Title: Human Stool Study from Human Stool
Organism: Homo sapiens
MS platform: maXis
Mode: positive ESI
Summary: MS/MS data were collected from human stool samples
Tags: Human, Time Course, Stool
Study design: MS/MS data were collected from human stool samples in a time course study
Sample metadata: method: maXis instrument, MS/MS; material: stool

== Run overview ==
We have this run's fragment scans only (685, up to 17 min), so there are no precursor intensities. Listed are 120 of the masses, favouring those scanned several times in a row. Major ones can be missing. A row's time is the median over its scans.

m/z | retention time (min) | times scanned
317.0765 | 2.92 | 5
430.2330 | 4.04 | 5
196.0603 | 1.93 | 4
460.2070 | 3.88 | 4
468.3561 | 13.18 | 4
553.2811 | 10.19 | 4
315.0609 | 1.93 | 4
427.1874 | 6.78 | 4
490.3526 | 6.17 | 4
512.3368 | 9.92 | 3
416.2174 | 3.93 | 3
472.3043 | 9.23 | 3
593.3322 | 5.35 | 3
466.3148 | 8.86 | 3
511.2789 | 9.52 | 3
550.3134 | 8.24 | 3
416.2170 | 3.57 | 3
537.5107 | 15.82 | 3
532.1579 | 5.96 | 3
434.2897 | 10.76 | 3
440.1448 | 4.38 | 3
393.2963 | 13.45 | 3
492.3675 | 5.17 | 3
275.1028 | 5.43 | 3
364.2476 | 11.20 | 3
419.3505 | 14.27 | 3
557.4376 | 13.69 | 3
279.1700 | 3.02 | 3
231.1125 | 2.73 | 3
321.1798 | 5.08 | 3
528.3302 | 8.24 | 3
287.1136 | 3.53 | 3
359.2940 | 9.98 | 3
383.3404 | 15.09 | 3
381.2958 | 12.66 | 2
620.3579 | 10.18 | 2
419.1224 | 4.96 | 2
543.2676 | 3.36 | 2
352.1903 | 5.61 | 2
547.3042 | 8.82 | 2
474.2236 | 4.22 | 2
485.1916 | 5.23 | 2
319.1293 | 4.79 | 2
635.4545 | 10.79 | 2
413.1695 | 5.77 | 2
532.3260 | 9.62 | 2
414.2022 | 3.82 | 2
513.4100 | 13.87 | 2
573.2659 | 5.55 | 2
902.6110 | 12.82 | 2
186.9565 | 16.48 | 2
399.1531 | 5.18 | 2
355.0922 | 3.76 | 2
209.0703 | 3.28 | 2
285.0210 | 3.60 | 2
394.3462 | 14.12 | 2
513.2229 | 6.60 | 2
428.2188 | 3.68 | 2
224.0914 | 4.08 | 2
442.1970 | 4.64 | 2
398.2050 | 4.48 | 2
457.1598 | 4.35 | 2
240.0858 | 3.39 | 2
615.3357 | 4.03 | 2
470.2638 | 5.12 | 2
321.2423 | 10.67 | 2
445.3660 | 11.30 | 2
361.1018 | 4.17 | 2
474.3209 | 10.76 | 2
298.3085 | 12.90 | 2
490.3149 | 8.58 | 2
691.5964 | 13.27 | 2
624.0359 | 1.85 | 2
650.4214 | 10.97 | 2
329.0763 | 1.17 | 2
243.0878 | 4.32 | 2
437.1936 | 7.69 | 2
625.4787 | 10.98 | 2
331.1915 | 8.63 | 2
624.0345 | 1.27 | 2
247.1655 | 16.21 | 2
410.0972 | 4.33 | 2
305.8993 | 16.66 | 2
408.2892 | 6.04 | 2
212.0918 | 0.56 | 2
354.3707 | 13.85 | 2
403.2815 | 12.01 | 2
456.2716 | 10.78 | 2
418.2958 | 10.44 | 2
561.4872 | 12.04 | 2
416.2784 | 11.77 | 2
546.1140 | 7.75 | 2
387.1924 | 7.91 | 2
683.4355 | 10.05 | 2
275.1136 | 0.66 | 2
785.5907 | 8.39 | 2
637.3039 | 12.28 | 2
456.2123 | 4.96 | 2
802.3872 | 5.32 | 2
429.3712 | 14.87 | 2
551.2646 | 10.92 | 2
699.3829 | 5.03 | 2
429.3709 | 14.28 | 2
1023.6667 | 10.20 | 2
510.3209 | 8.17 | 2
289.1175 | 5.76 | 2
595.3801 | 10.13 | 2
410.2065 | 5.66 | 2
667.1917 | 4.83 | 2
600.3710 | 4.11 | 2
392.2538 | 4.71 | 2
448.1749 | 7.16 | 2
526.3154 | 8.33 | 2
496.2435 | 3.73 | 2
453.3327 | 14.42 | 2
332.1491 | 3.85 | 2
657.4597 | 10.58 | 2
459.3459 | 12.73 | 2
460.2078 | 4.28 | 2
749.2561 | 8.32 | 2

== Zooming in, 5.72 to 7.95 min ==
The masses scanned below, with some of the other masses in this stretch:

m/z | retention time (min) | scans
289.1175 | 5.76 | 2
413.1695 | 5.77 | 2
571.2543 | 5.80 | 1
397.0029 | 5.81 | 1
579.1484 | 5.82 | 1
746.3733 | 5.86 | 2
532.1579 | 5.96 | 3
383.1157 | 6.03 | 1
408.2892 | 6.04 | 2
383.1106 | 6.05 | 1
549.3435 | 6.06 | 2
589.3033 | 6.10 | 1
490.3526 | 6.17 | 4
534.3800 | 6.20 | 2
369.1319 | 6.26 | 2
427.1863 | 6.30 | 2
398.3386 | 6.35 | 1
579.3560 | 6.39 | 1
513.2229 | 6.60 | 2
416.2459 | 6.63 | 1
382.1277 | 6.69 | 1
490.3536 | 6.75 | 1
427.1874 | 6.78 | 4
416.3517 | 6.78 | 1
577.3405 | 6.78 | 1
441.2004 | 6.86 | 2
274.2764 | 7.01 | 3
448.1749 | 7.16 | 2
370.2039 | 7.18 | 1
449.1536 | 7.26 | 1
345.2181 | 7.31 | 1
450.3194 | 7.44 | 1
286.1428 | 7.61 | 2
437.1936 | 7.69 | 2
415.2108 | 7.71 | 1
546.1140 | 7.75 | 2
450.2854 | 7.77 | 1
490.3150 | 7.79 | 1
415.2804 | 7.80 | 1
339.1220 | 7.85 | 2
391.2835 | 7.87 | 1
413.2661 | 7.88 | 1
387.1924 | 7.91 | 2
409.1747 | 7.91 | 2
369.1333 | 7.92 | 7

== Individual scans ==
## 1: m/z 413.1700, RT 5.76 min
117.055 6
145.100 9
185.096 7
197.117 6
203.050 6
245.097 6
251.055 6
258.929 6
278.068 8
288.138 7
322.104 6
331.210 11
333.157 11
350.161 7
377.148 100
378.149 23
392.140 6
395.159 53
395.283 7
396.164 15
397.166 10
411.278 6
C22H25N2O6+; most likely C22H24N2O6 as [M+H]+. No structure assigned. A better scan would help confirm this. (p = 0.89).
Peak formulas, by exact mass:
- 117.055 = C5H9O3+
- 145.100 = C11H13+
- 185.096 = C13H13O+
- 197.117 = C11H17O3+
- 245.097 = C18H13O+
- 251.055 = C12H11O6+
- 288.138 = C20H18NO+
- 377.148 = C22H21N2O4+
- 395.159 = C22H23N2O5+

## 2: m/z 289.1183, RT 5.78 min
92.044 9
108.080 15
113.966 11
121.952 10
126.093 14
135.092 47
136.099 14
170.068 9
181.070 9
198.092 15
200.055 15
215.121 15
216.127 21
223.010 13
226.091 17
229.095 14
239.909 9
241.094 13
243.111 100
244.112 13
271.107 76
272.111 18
C15H17N2O4+; most likely C15H16N2O4 as [M+H]+. No structure assigned. (p = 0.92).
Peak formulas, by exact mass:
- 108.080 = C7H10N+
- 126.093 = C7H12NO+
- 135.092 = C8H11N2+
- 198.092 = C13H12NO+
- 229.095 = C13H13N2O2+
- 243.111 = C14H15N2O2+
- 271.107 = C15H15N2O3+
Chance of each structure for C15H16N2O4 [M+H]+:
- Apaziquone, Cn1c(C=CCO)c(CO)c2c1C(=O)C=C(N1CC1)C2=O 22%
- other 78%

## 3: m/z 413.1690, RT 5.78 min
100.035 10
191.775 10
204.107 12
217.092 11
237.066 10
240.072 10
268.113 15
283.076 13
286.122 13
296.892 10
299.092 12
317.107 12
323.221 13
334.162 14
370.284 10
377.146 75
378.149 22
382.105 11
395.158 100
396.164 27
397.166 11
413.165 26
C22H25N2O6+; most likely C22H24N2O6 as [M+H]+. No structure assigned. A better scan would help confirm this. (p = 0.85).
Peak formulas, by exact mass:
- 237.066 = C14H9N2O2+
- 268.113 = C20H14N+
- 283.076 = C20H11O2+
- 286.122 = C20H16NO+
- 299.092 = C17H15O5+
- 377.146 = C22H21N2O4+
- 395.158 = C22H23N2O5+

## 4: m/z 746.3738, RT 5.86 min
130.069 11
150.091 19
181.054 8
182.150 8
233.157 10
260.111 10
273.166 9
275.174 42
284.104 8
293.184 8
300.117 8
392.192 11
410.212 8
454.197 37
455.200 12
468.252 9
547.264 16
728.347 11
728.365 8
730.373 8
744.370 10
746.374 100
Neutral losses: H2O to 728.365. Tentative formulas, best first: C34H61NNaO13S+ 0.26.

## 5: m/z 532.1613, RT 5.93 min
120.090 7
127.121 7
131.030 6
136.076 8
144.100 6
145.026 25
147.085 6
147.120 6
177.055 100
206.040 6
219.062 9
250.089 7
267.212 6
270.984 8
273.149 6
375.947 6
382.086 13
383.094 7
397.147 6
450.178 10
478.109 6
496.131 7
Tentative formulas, best first: C24H31NNaO9S+ 0.13.

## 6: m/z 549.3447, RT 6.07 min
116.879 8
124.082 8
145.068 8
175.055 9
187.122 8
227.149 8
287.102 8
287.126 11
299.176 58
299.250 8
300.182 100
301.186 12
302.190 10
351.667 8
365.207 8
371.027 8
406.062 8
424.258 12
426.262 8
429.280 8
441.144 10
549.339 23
C32H45N4O4+; most likely C32H44N4O4 as [M+H]+. No structure assigned. A better scan would help confirm this. (p = 0.86).
Peak formulas, by exact mass:
- 187.122 = C12H15N2+
- 227.149 = C10H19N4O2+
- 287.102 = C15H15N2O4+
- 299.250 = C20H31N2+
- 302.190 = C22H24N+
- 424.258 = C25H34N3O3+
- 426.262 = C26H36NO4+
- 549.339 = precursor

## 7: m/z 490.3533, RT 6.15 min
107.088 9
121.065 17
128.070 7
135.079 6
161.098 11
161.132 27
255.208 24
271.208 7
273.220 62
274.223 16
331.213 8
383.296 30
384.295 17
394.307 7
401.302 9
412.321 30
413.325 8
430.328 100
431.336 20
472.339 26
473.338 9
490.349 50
C29H48NO5+; most likely C29H47NO5 as [M+H]+. No structure assigned. (p = 0.92).
Peak formulas, by exact mass:
- 121.065 = C8H9O+
- 128.070 = C6H10NO2+
- 135.079 = C9H11O+
- 161.098 = C11H13O+
- 161.132 = C12H17+
- 255.208 = C19H27+
- 271.208 = C19H27O+
- 273.220 = C19H29O+
- 383.296 = C26H39O2+
- 401.302 = C26H41O3+
- 412.321 = C27H42NO2+
- 430.328 = C27H44NO3+
- 472.339 = C29H46NO4+
- 490.349 = precursor
Chance of each structure for C29H47NO5 [M+H]+:
- CC(=O)OC1CC(CO)CNC12OC1CC3C4CCC5CC(O)CCC5(C)C4CCC3(C)C1C2C (in silico) 15%
- CC(=O)OC1CCC2(C)C(CCC3C2CCC2(C)C3CC3OC4(NCC(CO)CC4O)C(C)C32)C1 (in silico) 3%
- other 82%

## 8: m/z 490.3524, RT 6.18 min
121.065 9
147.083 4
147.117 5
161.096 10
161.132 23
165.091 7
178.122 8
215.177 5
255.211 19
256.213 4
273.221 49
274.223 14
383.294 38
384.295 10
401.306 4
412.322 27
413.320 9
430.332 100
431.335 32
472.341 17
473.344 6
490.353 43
C29H48NO5+; most likely C29H47NO5 as [M+H]+. No structure assigned. (p = 0.94).
Peak formulas, by exact mass:
- 121.065 = C8H9O+
- 147.117 = C11H15+
- 161.096 = C11H13O+
- 161.132 = C12H17+
- 165.091 = C10H13O2+
- 178.122 = C11H16NO+
- 215.177 = C16H23+
- 255.211 = C19H27+
- 273.221 = C19H29O+
- 383.294 = C26H39O2+
- 412.322 = C27H42NO2+
- 430.332 = C27H44NO3+
- 472.341 = C29H46NO4+
- 490.353 = precursor
Chance of each structure for C29H47NO5 [M+H]+:
- CC(=O)OC1CC(CO)CNC12OC1CC3C4CCC5CC(O)CCC5(C)C4CCC3(C)C1C2C (in silico) 15%
- CC(=O)OC1CCC2(C)C(CCC3C2CCC2(C)C3CC3OC4(NCC(CO)CC4O)C(C)C32)C1 (in silico) 3%
- other 82%

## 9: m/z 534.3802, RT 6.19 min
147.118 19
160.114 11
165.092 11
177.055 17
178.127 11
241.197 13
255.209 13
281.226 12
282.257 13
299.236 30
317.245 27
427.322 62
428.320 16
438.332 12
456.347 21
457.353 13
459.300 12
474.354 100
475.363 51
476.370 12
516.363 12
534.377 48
Best ion formula, uncertain: C31H52NO6+. (p = 0.73).
Peak formulas, by exact mass:
- 147.118 = C11H15+
- 165.092 = C10H13O2+
- 177.055 = C10H9O3+
- 241.197 = C18H25+
- 255.209 = C19H27+
- 281.226 = C21H29+
- 299.236 = C21H31O+
- 317.245 = C21H33O2+
- 427.322 = C28H43O3+
- 428.320 = C27H42NO3+
- 456.347 = C29H46NO3+
- 457.353 = C26H49O6+
- 474.354 = C29H48NO4+
- 476.370 = C29H50NO4+
- 516.363 = C31H50NO5+
- 534.377 = precursor

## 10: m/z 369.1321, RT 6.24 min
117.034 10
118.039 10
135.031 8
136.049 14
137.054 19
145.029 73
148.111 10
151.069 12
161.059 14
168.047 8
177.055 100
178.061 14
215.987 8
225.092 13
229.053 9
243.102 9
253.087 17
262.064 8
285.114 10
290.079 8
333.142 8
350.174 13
C21H21O6+; most likely C21H20O6 as [M+H]+. No structure assigned. (p = 0.83).
Peak formulas, by exact mass:
- 117.034 = C8H5O+
- 145.029 = C9H5O2+
- 161.059 = C10H9O2+
- 177.055 = C10H9O3+
- 225.092 = C15H13O2+
- 243.102 = C15H15O3+
- 253.087 = C16H13O3+
- 285.114 = C17H17O4+

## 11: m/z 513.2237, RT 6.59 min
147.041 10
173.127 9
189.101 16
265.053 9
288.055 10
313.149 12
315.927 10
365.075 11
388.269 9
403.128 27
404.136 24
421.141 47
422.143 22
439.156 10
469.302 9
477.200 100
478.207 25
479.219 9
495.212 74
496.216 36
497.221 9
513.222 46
Neutral losses: H2O to 495.212, 2 H2O to 477.200.

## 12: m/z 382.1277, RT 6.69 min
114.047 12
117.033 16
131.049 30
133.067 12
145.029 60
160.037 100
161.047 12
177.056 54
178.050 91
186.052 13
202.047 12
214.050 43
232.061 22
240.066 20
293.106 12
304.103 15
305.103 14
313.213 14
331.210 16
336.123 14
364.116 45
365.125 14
Best ion formula, uncertain: C21H20NO6+. (p = 0.80).
Peak formulas, by exact mass:
- 117.033 = C8H5O+
- 131.049 = C9H7O+
- 145.029 = C9H5O2+
- 177.056 = C10H9O3+
- 178.050 = C9H8NO3+
- 214.050 = C12H8NO3+
- 232.061 = C12H10NO4+
- 240.066 = C14H10NO3+
- 305.103 = C16H17O6+
- 336.123 = C20H18NO4+
- 364.116 = C21H18NO5+

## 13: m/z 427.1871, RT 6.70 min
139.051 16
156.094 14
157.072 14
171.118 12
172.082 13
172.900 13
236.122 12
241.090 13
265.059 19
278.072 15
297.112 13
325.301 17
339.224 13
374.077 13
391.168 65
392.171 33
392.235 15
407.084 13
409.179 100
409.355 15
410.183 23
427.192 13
Neutral losses: H2O to 409.179, 2 H2O to 391.168. Tentative formulas, best first: C23H27N2O6+ 0.58. The first would be C23H26N2O6 as [M+H]+. Under C23H27N2O6+: assigned ions: 409.179 C23H25N2O5+, 391.168 C23H23N2O4+, 297.112 C18H17O4+, 265.059 C15H9N2O3+, 171.118 C13H15+, 139.051 C6H7N2O2+.

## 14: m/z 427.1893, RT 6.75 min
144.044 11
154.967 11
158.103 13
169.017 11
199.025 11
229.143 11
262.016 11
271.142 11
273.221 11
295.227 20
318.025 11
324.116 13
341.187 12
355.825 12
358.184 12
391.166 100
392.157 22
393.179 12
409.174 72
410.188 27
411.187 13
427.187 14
Neutral losses: 2 H2O to 391.166, C3H2O3 to 341.187.

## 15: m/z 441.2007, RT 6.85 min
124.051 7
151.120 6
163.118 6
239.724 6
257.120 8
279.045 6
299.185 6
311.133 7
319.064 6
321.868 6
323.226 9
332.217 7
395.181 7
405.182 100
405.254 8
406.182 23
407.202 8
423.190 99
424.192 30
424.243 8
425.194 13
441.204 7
Best ion formula, uncertain: C24H29N2O6+. (p = 0.61).
Peak formulas, by exact mass:
- 405.182 = C24H25N2O4+
- 423.190 = C24H27N2O5+
- 441.204 = precursor

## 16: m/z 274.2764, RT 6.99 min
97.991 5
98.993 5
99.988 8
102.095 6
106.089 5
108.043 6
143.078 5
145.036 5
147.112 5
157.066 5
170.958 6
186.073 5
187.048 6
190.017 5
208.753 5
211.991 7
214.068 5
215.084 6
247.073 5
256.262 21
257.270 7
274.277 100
Best ion formula, uncertain: C16H36NO2+. A better scan would help confirm this.

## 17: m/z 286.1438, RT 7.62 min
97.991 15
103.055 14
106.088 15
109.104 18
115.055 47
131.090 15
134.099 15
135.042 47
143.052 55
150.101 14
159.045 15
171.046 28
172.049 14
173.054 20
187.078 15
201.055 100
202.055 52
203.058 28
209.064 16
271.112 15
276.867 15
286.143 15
[M+H]+ of C17H19NO3; a weak lead is Piperine, O=C(C=CC=Cc1ccc2c(c1)OCO2)N1CCCCC1 or something close to it. Much of the strong signal is not assigned to this ion.

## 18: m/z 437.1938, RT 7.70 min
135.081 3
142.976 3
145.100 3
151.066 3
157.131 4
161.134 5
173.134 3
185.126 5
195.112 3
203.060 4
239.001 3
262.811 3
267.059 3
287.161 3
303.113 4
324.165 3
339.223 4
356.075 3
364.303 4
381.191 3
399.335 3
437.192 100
Best ion formula, uncertain: C24H30NaO6+. A better scan would help confirm this.

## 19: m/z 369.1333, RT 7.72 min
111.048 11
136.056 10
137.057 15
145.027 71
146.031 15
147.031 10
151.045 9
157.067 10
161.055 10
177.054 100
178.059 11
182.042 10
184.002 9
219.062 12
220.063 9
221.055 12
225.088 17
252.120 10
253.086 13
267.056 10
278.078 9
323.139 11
C21H21O6+; most likely C21H20O6 as [M+H]+. No structure assigned. (p = 0.82).
Peak formulas, by exact mass:
- 145.027 = C9H5O2+
- 157.067 = C11H9O+
- 177.054 = C10H9O3+
- 253.086 = C16H13O3+
Chance of each structure for C21H20O6 [M+H]+:
- COc1ccc(C=CC(=O)CC(=O)C=Cc2ccc(O)c(OC)c2)cc1O 4%
- COc1cc(C=CC(=O)CC(=O)C=Cc2ccc(O)c(CO)c2)ccc1O 4%
- COc1ccc(C=CC(=O)CC(=O)C=Cc2cccc(O)c2OC)cc1O 3%
- other 89%

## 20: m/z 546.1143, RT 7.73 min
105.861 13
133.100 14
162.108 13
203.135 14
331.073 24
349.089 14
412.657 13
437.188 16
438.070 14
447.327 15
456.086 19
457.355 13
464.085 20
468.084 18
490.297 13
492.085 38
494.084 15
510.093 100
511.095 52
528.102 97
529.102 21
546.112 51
C27H20N3O10+; most likely C27H19N3O10 as [M+H]+. No structure assigned. A better scan would help confirm this. (p = 0.85).
Peak formulas, by exact mass:
- 456.086 = C24H14N3O7+
- 464.085 = C26H14N3O6+
- 468.084 = C25H14N3O7+
- 492.085 = C27H14N3O7+
- 494.084 = C23H16N3O10+
- 510.093 = C27H16N3O8+
- 528.102 = C27H18N3O9+
- 546.112 = precursor

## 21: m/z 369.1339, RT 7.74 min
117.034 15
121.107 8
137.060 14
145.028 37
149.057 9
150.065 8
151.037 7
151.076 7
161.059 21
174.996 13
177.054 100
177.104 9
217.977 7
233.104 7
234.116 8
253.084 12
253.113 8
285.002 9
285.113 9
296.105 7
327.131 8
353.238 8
[M+H]+ of C21H20O6; a weak lead is curcumin, COc1cc(C=CC(=O)CC(=O)C=Cc2ccc(O)c(OC)c2)ccc1O or something close to it. (p = 0.58).
Peak formulas, by exact mass:
- 117.034 = C8H5O+
- 137.060 = C8H9O2+
- 145.028 = C9H5O2+
- 151.076 = C9H11O2+
- 161.059 = C10H9O2+
- 177.054 = C10H9O3+
- 253.084 = C16H13O3+
- 285.113 = C17H17O4+

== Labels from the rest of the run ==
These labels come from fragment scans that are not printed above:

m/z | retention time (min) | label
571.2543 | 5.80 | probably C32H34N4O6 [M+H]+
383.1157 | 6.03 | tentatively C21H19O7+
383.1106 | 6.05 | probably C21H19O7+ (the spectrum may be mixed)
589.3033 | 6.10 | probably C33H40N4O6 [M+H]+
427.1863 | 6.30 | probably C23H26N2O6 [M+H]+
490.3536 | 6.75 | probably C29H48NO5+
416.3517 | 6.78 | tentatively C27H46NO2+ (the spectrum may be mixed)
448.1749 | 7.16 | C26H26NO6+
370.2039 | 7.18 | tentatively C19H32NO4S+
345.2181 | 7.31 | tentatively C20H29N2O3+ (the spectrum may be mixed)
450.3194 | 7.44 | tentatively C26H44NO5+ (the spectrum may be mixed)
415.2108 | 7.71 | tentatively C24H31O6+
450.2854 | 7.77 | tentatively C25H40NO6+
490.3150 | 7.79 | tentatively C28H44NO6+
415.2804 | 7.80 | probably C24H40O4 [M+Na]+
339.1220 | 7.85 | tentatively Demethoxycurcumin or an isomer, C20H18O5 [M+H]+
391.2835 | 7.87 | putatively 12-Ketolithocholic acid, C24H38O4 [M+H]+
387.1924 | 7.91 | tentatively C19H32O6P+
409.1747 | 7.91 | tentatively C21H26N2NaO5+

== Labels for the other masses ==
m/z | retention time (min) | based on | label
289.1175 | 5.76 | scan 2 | probably C15H16N2O4 [M+H]+
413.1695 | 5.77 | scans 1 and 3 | probably C22H24N2O6 [M+H]+
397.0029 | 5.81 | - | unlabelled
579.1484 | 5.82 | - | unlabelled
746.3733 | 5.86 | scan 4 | unlabelled
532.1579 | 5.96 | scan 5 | unlabelled
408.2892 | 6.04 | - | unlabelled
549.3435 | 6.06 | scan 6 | probably C32H44N4O4 [M+H]+
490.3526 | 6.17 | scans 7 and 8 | probably C29H47NO5 [M+H]+
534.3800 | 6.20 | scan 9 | tentatively C31H52NO6+
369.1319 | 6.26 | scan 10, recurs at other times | probably C21H20O6 [M+H]+ (perhaps background, or a peak's tail)
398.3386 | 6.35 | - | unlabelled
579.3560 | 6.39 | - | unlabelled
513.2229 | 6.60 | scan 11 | unlabelled
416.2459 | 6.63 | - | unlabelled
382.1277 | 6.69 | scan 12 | tentatively C21H20NO6+
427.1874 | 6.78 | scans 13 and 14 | unlabelled
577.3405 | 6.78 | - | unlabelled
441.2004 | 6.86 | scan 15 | tentatively C24H29N2O6+
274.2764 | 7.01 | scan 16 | tentatively C16H36NO2+
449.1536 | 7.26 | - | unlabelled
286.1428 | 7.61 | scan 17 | tentatively Piperine or an isomer, C17H19NO3 [M+H]+ (the spectrum may be mixed)
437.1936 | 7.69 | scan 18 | tentatively C24H30NaO6+
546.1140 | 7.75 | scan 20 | probably C27H19N3O10 [M+H]+
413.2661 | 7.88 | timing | probably [M+Na]+ of the molecule that gives 391.2835 (putatively 12-Ketolithocholic acid)
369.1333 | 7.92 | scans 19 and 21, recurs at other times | tentatively curcumin or an isomer, C21H20O6 [M+H]+ (perhaps background, or a peak's tail)

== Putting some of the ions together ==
- At 7.87 min, 2 masses probably come from one molecule, putatively 12-Ketolithocholic acid (C24H38O4): 391.2835 [M+H]+ and 413.2661 [M+Na]+.